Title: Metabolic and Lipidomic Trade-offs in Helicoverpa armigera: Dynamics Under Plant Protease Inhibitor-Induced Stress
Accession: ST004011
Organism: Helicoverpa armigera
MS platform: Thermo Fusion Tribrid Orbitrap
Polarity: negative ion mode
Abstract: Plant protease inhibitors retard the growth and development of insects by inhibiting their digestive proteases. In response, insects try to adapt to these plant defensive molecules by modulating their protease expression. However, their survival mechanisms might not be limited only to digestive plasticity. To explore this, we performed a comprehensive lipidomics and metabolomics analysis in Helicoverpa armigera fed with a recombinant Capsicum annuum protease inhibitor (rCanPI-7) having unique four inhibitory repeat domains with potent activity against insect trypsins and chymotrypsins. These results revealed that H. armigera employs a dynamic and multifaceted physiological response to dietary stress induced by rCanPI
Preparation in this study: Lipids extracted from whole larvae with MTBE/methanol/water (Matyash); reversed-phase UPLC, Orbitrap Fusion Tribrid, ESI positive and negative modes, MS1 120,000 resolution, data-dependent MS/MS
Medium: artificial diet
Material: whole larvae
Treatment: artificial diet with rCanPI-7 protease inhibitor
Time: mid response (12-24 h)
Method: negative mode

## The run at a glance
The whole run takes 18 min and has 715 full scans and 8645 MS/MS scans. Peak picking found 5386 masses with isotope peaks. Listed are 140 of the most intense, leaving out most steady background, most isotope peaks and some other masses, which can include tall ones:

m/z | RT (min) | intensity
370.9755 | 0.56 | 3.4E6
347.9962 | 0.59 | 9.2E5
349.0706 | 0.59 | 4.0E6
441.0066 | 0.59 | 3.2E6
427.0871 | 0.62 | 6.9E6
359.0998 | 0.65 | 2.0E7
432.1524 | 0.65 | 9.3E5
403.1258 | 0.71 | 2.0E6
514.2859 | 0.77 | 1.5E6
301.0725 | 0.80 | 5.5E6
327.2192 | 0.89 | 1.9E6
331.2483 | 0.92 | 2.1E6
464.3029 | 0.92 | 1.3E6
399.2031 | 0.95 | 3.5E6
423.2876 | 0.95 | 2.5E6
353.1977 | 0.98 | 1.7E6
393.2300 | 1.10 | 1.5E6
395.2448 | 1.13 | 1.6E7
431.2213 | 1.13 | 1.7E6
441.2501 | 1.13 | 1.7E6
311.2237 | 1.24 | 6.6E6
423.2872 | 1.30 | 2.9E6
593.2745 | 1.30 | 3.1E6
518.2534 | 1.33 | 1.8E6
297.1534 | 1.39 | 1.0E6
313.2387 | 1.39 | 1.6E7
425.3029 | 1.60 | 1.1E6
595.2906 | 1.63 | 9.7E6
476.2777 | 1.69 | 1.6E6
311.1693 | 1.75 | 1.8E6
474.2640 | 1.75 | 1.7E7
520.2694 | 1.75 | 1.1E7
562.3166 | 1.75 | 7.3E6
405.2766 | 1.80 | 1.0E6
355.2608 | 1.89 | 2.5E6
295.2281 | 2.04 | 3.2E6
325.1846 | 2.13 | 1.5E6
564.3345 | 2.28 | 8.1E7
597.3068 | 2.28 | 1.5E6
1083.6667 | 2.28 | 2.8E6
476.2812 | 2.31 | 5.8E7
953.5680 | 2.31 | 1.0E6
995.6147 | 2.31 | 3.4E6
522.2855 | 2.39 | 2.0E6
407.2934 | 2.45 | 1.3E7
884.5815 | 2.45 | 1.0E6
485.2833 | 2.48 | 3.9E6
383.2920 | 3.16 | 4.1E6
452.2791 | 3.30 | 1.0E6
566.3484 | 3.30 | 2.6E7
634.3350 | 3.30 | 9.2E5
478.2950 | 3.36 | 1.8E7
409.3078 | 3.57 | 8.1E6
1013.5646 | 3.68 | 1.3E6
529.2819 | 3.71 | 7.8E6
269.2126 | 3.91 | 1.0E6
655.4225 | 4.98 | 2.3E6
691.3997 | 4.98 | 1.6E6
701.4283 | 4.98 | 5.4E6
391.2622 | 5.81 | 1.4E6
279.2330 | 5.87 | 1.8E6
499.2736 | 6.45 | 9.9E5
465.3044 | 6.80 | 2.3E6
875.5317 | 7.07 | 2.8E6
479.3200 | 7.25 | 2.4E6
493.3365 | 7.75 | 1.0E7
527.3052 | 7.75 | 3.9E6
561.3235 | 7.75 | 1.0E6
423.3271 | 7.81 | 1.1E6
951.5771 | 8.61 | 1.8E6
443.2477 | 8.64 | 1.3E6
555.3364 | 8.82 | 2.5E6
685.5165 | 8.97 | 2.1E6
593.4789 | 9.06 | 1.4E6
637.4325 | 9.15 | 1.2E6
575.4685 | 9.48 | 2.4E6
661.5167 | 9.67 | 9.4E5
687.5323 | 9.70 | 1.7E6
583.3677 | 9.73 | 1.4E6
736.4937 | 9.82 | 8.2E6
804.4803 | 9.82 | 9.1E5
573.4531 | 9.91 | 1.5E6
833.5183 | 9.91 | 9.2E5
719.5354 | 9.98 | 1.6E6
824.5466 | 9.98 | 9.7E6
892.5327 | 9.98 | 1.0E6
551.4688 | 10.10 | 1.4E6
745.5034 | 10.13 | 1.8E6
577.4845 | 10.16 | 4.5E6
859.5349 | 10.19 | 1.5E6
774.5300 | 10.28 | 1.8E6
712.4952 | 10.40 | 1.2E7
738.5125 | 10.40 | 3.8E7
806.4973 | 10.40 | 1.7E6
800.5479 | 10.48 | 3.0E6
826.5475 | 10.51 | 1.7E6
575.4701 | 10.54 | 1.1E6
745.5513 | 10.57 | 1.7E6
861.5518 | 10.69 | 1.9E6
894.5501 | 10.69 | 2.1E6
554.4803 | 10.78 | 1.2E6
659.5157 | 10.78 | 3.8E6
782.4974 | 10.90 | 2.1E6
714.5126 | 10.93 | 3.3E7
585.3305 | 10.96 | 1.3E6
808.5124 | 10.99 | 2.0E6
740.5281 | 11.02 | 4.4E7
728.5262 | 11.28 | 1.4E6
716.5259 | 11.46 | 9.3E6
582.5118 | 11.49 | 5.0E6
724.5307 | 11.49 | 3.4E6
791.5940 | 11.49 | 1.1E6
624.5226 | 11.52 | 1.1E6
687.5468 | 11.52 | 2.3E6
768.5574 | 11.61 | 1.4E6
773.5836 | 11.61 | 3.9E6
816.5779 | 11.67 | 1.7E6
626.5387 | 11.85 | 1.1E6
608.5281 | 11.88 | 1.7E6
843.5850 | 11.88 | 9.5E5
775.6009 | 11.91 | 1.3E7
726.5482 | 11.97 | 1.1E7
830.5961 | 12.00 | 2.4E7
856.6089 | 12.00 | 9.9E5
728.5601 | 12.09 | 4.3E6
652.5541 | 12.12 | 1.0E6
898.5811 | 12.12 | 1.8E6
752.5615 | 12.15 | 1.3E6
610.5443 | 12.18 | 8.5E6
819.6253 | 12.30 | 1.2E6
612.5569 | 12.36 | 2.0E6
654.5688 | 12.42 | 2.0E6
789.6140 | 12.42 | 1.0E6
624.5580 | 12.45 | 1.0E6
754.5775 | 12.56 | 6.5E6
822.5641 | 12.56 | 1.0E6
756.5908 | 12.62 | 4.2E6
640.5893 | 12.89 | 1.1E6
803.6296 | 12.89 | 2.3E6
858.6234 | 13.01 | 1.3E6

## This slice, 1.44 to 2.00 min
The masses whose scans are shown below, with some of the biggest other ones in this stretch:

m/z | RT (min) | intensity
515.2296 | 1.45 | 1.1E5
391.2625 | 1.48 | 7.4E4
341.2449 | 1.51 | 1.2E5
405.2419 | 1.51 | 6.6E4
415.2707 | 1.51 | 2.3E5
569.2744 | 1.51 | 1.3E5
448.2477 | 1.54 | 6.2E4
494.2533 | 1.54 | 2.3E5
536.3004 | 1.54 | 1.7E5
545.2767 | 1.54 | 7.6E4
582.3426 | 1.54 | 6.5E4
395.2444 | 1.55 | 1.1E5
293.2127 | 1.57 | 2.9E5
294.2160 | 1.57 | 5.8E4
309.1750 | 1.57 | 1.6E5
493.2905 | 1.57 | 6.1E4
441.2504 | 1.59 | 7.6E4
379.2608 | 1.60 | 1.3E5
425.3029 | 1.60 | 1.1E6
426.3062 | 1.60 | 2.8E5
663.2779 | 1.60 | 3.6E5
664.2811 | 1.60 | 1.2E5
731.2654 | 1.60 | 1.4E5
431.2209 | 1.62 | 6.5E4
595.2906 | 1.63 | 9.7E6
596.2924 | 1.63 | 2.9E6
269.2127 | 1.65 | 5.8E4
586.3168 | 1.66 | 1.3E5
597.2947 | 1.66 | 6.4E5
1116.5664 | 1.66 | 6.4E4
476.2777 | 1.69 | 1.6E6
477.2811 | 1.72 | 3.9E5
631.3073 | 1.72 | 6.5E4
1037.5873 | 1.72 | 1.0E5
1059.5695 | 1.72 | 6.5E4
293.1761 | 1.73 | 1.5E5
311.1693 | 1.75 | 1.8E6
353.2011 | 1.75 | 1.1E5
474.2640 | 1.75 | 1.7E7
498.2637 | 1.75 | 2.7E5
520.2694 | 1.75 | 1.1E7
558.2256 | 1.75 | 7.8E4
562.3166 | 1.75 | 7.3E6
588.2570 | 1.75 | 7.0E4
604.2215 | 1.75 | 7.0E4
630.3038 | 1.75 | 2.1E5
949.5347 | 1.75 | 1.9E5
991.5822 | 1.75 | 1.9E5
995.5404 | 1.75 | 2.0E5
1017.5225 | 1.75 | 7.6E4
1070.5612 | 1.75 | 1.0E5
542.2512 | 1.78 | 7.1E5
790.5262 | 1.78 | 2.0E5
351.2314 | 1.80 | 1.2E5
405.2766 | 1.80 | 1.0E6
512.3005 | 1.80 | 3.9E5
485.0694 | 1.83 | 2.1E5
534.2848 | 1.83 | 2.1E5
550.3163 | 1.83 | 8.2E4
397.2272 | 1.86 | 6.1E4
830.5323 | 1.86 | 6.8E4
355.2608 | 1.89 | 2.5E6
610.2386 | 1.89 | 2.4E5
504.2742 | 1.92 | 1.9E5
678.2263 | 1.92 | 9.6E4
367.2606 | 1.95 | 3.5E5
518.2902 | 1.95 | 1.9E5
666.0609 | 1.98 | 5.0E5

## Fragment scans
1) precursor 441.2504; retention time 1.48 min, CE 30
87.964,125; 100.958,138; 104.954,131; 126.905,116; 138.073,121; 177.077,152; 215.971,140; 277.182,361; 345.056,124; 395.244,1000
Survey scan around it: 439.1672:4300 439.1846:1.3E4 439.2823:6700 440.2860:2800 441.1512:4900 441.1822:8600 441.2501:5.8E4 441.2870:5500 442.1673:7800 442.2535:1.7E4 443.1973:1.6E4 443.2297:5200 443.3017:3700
Best ion formula, uncertain: C23H37O8-. A better scan would help confirm this.
Peak assignments: 177.077 C7H13O5-; 277.182 C17H25O3-; 395.244 C22H35O6-

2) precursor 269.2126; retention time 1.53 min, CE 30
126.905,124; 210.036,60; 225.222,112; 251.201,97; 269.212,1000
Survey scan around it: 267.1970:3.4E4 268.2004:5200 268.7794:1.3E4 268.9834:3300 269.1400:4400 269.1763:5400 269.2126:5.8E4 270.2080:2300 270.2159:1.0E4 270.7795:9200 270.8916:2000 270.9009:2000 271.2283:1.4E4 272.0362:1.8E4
Ion formula C16H29O3-; adduct and structure open.
Peak assignments: 225.222 C15H29O-; 251.201 C16H27O2-; 269.212 precursor

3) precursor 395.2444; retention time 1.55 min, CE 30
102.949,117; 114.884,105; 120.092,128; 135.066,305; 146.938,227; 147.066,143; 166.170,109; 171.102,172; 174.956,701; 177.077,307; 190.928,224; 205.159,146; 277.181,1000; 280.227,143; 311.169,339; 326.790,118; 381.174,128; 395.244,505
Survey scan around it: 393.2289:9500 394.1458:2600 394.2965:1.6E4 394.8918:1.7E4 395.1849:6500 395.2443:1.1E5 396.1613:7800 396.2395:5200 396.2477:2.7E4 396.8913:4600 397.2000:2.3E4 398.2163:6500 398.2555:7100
[M-H]- of C22H36O6; a weak lead is CC(C)(C)c1cc(CCC(=O)OCC(CO)(CO)CO)cc(C(C)(C)C)c1O or something close to it.

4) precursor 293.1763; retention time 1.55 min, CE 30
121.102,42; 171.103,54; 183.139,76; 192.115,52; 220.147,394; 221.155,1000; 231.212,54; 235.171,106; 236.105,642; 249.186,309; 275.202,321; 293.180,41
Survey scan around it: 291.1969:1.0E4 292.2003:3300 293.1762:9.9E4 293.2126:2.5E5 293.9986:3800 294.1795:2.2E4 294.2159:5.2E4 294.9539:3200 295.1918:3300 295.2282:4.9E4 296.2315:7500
Mass differences fit CO2 to 249.186. Formula candidates: C17H25O4- 0.88. The first would be C17H26O4 as [M-H]-. If C17H25O4-: fragments: 249.186 C16H25O2-, 235.171 C15H23O2-, 221.155 C14H21O2-, 183.139 C11H19O2-, 171.103 C9H15O3-, 121.102 C9H13-. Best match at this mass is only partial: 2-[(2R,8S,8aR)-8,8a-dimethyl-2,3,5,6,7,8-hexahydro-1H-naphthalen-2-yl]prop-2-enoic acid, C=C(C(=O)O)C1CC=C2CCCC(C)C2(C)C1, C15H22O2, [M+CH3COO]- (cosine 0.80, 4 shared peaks). The spectrum may be mixed.

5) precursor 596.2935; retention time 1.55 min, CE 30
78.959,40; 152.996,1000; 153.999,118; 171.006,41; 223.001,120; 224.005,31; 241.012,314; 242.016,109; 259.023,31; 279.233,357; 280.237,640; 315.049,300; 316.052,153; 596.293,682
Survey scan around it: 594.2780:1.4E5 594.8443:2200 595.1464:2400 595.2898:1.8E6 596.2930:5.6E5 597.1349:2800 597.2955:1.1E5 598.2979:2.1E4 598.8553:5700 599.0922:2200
Ion formula C27H48O12P-; adduct and structure open. The selected precursor is its M+1 isotope peak.

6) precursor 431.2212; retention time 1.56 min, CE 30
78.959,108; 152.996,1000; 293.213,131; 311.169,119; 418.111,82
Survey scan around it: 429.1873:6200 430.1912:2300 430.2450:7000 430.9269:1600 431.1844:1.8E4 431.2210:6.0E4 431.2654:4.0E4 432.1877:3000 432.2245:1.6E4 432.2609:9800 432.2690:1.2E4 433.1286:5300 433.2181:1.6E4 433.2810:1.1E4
Probably LPA 18:3, C21H37O7P, as [M-H]-.
Peak assignments: 78.959 O3P-; 152.996 C3H6O5P-; 293.213 C18H29O3-

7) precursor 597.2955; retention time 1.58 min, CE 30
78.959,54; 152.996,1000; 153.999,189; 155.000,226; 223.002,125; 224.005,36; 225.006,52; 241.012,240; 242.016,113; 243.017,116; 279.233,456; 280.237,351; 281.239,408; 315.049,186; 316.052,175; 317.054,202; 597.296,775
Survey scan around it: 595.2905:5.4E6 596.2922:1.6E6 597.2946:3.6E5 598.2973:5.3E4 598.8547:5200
Best ion formula, uncertain: C27H48O12P-. The selected precursor is its M+2 isotope peak.

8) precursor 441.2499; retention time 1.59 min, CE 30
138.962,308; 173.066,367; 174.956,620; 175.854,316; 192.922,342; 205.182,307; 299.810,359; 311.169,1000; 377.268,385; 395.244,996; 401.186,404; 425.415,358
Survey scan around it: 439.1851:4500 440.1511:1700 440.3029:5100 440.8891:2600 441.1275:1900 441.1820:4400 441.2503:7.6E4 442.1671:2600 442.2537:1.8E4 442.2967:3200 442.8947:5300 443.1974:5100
Best ion formula, uncertain: C23H37O8-. A better scan would help confirm this. Much of the strong signal is not assigned to this ion.

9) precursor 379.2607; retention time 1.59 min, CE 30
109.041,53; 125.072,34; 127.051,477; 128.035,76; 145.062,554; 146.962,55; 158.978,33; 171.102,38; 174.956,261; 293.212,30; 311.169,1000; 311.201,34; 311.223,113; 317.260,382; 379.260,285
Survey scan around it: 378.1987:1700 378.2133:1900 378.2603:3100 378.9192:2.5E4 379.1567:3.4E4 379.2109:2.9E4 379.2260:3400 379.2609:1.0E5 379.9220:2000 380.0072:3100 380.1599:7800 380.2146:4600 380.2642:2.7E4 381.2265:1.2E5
Best ion formula, uncertain: C21H35N2O4-.
Peak assignments: 109.041 C5H5N2O-; 127.051 C5H7N2O2-; 128.035 C5H6NO3-; 145.062 C5H9N2O3-; 311.223 C18H31O4-; 317.260 C20H33N2O-; 379.260 precursor

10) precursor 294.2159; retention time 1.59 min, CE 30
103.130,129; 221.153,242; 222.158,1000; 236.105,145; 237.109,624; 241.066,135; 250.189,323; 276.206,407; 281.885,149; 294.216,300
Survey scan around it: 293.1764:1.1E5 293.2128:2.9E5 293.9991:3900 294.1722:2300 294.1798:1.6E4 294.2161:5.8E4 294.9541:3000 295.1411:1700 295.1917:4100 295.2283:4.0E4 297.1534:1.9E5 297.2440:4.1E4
Ion formula C18H29O3-; adduct and structure open. The selected precursor is its M+1 isotope peak.

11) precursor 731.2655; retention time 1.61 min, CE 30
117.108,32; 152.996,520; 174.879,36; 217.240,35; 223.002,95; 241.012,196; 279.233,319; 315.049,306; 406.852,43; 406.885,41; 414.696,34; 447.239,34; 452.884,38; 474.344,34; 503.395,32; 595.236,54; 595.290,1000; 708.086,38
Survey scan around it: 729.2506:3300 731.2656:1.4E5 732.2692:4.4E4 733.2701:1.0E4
Best ion formula, uncertain: C31H47F3O14P-. This ion alone may not settle the call.

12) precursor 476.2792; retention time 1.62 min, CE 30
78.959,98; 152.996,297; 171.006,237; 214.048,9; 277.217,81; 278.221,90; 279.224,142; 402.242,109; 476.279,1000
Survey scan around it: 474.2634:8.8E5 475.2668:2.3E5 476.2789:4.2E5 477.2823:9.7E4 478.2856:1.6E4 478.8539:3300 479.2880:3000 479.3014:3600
Best ion formula, uncertain: C23H43NO7P-.
Peak assignments: 78.959 O3P-; 152.996 C3H6O5P-; 171.006 C3H8O6P-; 277.217 C18H29O2-; 402.242 C20H37NO5P-; 476.279 precursor

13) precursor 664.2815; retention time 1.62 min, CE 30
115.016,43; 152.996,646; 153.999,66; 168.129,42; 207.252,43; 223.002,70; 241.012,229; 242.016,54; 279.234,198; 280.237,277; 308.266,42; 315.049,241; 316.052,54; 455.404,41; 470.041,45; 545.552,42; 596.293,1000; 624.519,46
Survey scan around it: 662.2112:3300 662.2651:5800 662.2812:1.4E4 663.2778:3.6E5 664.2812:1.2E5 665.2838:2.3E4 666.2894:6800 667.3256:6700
No confident match or formula.

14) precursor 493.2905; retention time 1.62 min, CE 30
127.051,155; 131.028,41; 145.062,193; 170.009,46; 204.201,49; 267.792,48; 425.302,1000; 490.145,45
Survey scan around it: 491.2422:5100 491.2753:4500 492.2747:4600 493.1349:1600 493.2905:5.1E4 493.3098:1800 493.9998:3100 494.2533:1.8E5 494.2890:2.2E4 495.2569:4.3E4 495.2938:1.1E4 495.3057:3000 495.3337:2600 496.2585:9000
Ion C24H42N2NaO7-, likely [M-H+HCOONa]- of C23H42N2O5; structure open. This ion alone may not settle the call.
Peak assignments: 127.051 C5H7N2O2-; 145.062 C5H9N2O3-; 170.009 C6H4NO5-; 425.302 C23H41N2O5-

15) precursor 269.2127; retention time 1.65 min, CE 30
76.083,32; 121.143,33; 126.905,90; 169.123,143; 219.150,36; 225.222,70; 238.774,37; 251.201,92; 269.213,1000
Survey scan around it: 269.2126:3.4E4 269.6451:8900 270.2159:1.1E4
Ion formula C16H29O3-; adduct and structure open. A better scan would help confirm this.
Peak assignments: 169.123 C10H17O2-; 225.222 C15H29O-; 251.201 C16H27O2-; 269.213 precursor

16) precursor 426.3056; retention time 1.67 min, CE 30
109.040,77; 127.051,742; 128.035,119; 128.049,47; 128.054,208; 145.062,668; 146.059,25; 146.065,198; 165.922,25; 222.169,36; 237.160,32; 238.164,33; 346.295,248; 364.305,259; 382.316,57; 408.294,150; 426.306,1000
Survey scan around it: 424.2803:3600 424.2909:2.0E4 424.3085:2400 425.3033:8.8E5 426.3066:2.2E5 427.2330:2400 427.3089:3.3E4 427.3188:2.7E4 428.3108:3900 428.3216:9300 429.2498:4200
Ion C23H41N2O5-, likely [M-H]- of C23H42N2O5; structure open. The selected precursor is its M+1 isotope peak.

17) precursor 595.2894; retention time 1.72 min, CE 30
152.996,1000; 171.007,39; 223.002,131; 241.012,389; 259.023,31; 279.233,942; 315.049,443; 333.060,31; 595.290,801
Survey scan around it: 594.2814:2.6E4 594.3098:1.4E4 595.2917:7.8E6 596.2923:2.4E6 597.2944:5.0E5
Lipid: LPI 18:2 (C27H49O12P, [M-H]-). Double-bond position and branching are not determined.
Peak assignments: 152.996 C3H6O5P-; 223.002 C6H8O7P-; 241.012 C6H10O8P-; 279.233 C18H31O2-; 315.049 C9H16O10P-; 595.290 precursor

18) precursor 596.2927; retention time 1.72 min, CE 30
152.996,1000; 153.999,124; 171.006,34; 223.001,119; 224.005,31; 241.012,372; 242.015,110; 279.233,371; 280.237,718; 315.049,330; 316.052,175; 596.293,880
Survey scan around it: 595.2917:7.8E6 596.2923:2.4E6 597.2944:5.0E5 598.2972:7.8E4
Ion formula C27H48O12P-; adduct and structure open. Class: Glycerophospholipids. The selected precursor is its M+1 isotope peak.

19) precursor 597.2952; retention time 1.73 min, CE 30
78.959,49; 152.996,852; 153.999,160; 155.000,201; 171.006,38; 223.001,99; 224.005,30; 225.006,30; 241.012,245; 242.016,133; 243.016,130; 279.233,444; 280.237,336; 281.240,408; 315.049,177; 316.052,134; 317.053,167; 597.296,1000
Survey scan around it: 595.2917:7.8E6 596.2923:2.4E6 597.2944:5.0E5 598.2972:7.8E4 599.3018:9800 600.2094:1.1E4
Best ion formula, uncertain: C27H48O12P-. The selected precursor is its M+2 isotope peak.

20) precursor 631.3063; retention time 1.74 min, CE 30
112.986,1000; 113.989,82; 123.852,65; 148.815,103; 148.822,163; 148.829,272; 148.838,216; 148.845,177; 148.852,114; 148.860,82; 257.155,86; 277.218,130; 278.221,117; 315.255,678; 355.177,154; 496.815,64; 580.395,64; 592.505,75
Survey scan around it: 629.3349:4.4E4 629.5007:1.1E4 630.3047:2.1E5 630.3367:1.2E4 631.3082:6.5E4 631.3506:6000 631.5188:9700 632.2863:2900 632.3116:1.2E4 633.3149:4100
Formula candidates: C25H51N4O10S2- 0.19.

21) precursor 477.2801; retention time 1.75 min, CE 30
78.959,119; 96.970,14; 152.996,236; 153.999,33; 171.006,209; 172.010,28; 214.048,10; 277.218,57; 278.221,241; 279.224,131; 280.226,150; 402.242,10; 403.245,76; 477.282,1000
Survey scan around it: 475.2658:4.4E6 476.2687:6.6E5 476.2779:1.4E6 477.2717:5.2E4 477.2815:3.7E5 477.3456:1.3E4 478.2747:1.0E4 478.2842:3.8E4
Best ion formula, uncertain: C23H43NO7P-. The selected precursor is its M+1 isotope peak.

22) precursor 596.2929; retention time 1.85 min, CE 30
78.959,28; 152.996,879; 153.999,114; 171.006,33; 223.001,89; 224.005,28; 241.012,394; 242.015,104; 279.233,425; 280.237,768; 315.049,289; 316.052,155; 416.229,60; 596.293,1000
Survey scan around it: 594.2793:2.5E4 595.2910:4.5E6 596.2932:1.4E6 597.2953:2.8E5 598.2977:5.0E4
Ion formula C27H48O12P-; adduct and structure open. The selected precursor is its M+1 isotope peak.

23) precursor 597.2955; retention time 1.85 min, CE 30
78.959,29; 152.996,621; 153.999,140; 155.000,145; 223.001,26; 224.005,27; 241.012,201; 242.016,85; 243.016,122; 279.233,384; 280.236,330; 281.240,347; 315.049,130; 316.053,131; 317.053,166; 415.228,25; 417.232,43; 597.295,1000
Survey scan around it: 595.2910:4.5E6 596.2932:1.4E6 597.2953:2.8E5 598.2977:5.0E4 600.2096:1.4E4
Best ion formula, uncertain: C27H48O12P-. The selected precursor is its M+2 isotope peak.

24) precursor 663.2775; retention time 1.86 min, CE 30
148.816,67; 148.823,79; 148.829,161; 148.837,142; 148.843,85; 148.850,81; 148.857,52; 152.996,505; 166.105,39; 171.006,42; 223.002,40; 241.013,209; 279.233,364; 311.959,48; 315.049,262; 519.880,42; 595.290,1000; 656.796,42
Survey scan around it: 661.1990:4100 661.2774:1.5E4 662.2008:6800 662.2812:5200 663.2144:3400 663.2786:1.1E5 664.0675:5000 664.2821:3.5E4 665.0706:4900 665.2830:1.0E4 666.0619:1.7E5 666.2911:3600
Elutes with scan 17, and the two masses fit one molecule, C27H49O12P, as [M-H]- there and [M-H+HCOONa]- here. Tentatively the lipid LPI 18:2 (C27H49O12P, [M-H+HCOONa]-). This ion alone may not settle the call.
Peak assignments: 279.233 C18H31O2-

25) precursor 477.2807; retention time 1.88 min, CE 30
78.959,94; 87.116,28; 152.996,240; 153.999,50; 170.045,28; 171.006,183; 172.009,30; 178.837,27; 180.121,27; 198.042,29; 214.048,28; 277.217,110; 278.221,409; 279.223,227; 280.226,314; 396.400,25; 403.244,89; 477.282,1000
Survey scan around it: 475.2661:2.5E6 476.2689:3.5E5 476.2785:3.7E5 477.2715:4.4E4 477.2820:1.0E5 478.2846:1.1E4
Best ion formula, uncertain: C23H43NO7P-. The selected precursor is its M+1 isotope peak.

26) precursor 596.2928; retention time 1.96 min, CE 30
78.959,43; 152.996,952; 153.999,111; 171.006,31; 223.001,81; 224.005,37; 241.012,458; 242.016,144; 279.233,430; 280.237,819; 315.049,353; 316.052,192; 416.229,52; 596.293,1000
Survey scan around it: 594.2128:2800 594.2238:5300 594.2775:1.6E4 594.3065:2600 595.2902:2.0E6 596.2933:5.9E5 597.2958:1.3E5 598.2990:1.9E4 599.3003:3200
Ion formula C27H48O12P-; adduct and structure open. The selected precursor is its M+1 isotope peak.

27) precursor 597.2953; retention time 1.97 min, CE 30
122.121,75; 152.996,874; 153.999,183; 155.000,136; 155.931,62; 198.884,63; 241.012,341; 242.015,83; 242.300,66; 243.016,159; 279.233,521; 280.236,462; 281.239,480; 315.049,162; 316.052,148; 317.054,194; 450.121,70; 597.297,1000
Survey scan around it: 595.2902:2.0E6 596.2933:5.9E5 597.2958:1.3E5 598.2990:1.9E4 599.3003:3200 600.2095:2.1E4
Best ion formula, uncertain: C27H48O12P-. The selected precursor is its M+2 isotope peak.

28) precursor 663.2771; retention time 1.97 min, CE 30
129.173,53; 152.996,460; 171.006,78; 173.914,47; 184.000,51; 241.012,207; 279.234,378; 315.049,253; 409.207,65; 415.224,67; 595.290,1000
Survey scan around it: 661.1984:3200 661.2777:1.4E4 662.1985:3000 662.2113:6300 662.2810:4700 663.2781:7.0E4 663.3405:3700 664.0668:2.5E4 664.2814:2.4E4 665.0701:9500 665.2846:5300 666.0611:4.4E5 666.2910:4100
This mass peaks at the same time as that of scan 17, and together they fit one molecule, C27H49O12P, as [M-H]- there and [M-H+HCOONa]- here. Probably LPI 18:2, C27H49O12P, as [M-H+HCOONa]-. This ion alone may not settle the call.
Peak assignments: 279.234 C18H31O2-

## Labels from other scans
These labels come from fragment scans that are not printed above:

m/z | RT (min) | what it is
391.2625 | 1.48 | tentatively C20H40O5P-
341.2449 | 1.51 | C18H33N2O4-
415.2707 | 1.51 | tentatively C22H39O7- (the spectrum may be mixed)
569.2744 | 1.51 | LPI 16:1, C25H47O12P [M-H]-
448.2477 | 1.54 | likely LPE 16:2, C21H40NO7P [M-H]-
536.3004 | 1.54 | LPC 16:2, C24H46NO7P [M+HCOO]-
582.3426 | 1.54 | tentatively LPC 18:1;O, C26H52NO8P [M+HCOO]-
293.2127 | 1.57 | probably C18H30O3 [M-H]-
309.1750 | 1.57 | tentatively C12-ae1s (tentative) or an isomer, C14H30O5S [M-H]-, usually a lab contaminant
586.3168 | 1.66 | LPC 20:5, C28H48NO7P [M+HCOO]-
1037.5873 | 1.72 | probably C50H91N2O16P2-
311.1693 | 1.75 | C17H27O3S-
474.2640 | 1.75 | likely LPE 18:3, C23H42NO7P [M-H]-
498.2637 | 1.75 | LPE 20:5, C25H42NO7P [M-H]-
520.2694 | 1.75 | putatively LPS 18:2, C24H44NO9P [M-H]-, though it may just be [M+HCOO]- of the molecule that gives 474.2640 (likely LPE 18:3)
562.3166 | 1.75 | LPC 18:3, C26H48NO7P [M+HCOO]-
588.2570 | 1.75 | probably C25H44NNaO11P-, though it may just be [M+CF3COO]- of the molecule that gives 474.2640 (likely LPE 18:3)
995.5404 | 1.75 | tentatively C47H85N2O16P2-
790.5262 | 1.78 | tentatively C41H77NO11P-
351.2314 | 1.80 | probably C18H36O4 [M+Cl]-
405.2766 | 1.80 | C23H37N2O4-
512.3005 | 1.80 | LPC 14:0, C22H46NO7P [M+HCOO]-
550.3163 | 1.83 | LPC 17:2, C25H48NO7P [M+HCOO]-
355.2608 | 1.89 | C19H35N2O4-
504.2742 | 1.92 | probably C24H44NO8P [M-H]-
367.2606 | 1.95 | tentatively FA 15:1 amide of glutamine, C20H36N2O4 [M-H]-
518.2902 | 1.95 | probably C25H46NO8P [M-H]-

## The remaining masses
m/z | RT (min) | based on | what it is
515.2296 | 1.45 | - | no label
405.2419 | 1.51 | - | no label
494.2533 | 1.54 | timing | probably [M+HCOO]- of the molecule that gives 448.2477 (likely LPE 16:2)
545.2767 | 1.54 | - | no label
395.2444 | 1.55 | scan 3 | tentatively CC(C)(C)c1cc(CCC(=O)OCC(CO)(CO)CO)cc(C(C)(C)C)c1O or an isomer, C22H36O6 [M-H]-, usually a lab contaminant
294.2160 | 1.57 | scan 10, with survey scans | probably an isotope peak of 293.2127
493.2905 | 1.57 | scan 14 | probably C23H42N2O5 [M-H+HCOONa]-
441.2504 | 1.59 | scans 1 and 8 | tentatively C23H37O8-
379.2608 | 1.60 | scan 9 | tentatively C21H35N2O4-
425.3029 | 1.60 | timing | probably [M-H]- of the molecule that gives 493.2905 (C23H42N2O5)
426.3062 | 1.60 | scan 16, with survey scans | probably an isotope peak of 425.3029
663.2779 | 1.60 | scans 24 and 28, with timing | probably [M-H+HCOONa]- of the molecule that gives 595.2906 (LPI 18:2)
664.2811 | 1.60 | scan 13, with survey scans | probably an isotope peak of 663.2779
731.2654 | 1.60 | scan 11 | tentatively C31H47F3O14P-
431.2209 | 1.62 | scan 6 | likely LPA 18:3, C21H37O7P [M-H]-
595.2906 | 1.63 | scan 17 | LPI 18:2, C27H49O12P [M-H]-
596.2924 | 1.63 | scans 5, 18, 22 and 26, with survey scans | probably an isotope peak of 595.2906
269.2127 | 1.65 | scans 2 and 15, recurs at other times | C16H29O3- (perhaps background, or a peak's tail)
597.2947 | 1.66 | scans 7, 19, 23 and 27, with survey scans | probably an isotope peak of 595.2906
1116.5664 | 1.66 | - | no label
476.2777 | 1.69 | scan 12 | tentatively C23H43NO7P-
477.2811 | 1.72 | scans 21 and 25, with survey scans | probably an isotope peak of 476.2717
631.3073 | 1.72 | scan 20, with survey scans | probably an isotope peak of 630.3038
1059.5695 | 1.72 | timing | probably [M-H+HCOONa]- of the molecule that gives 1037.5873 (C49H90N2O14P2)
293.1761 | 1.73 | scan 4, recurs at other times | no label (perhaps background, or a peak's tail)
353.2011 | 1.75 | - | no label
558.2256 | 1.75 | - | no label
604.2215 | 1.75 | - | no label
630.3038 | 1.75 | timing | probably [M+HCOO+HCOONa]- of the molecule that gives 562.3166 (LPC 18:3)
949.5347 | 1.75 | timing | probably [2M-H]- of the molecule that gives 474.2640 (likely LPE 18:3)
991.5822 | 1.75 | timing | probably [M-H]- of the molecule that gives 1037.5873 (C49H90N2O14P2)
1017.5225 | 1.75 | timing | probably [M-H+HCOONa]- of the molecule that gives 995.5404 (tentatively C46H84N2O14P2)
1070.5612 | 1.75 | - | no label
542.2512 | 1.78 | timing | probably [M-H+HCOONa]- of the molecule that gives 474.2640 (likely LPE 18:3)
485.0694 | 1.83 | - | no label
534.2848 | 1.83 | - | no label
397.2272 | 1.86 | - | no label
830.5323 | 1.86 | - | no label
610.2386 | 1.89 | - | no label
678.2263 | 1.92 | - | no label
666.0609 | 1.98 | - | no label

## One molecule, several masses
- At 1.54 min, 2 masses probably come from one molecule, likely LPE 16:2 (C21H40NO7P): 448.2477 [M-H]- and 494.2533 [M+HCOO]-.
- At 1.57 min, 2 masses probably come from one molecule, C23H42N2O5: 493.2905 [M-H+HCOONa]- and 425.3029 [M-H]-.
- At 1.63 min, 2 masses probably come from one molecule, LPI 18:2 (C27H49O12P): 595.2906 [M-H]- and 663.2779 [M-H+HCOONa]-.
- At 1.72 min, 3 masses probably come from one molecule, C49H90N2O14P2: 1037.5873 [M+HCOO]-, 991.5822 [M-H]- and 1059.5695 [M-H+HCOONa]-.
- At 1.75 min, 3 masses probably come from one molecule, likely LPE 18:3 (C23H42NO7P): 474.2640 [M-H]-, 542.2512 [M-H+HCOONa]- and 949.5347 [2M-H]-.
- At 1.75 min, 2 masses probably come from one molecule, LPC 18:3 (C26H48NO7P): 562.3166 [M+HCOO]- and 630.3038 [M+HCOO+HCOONa]-.
- At 1.75 min, 2 masses probably come from one molecule, C46H84N2O14P2: 995.5404 [M+HCOO]- and 1017.5225 [M-H+HCOONa]-.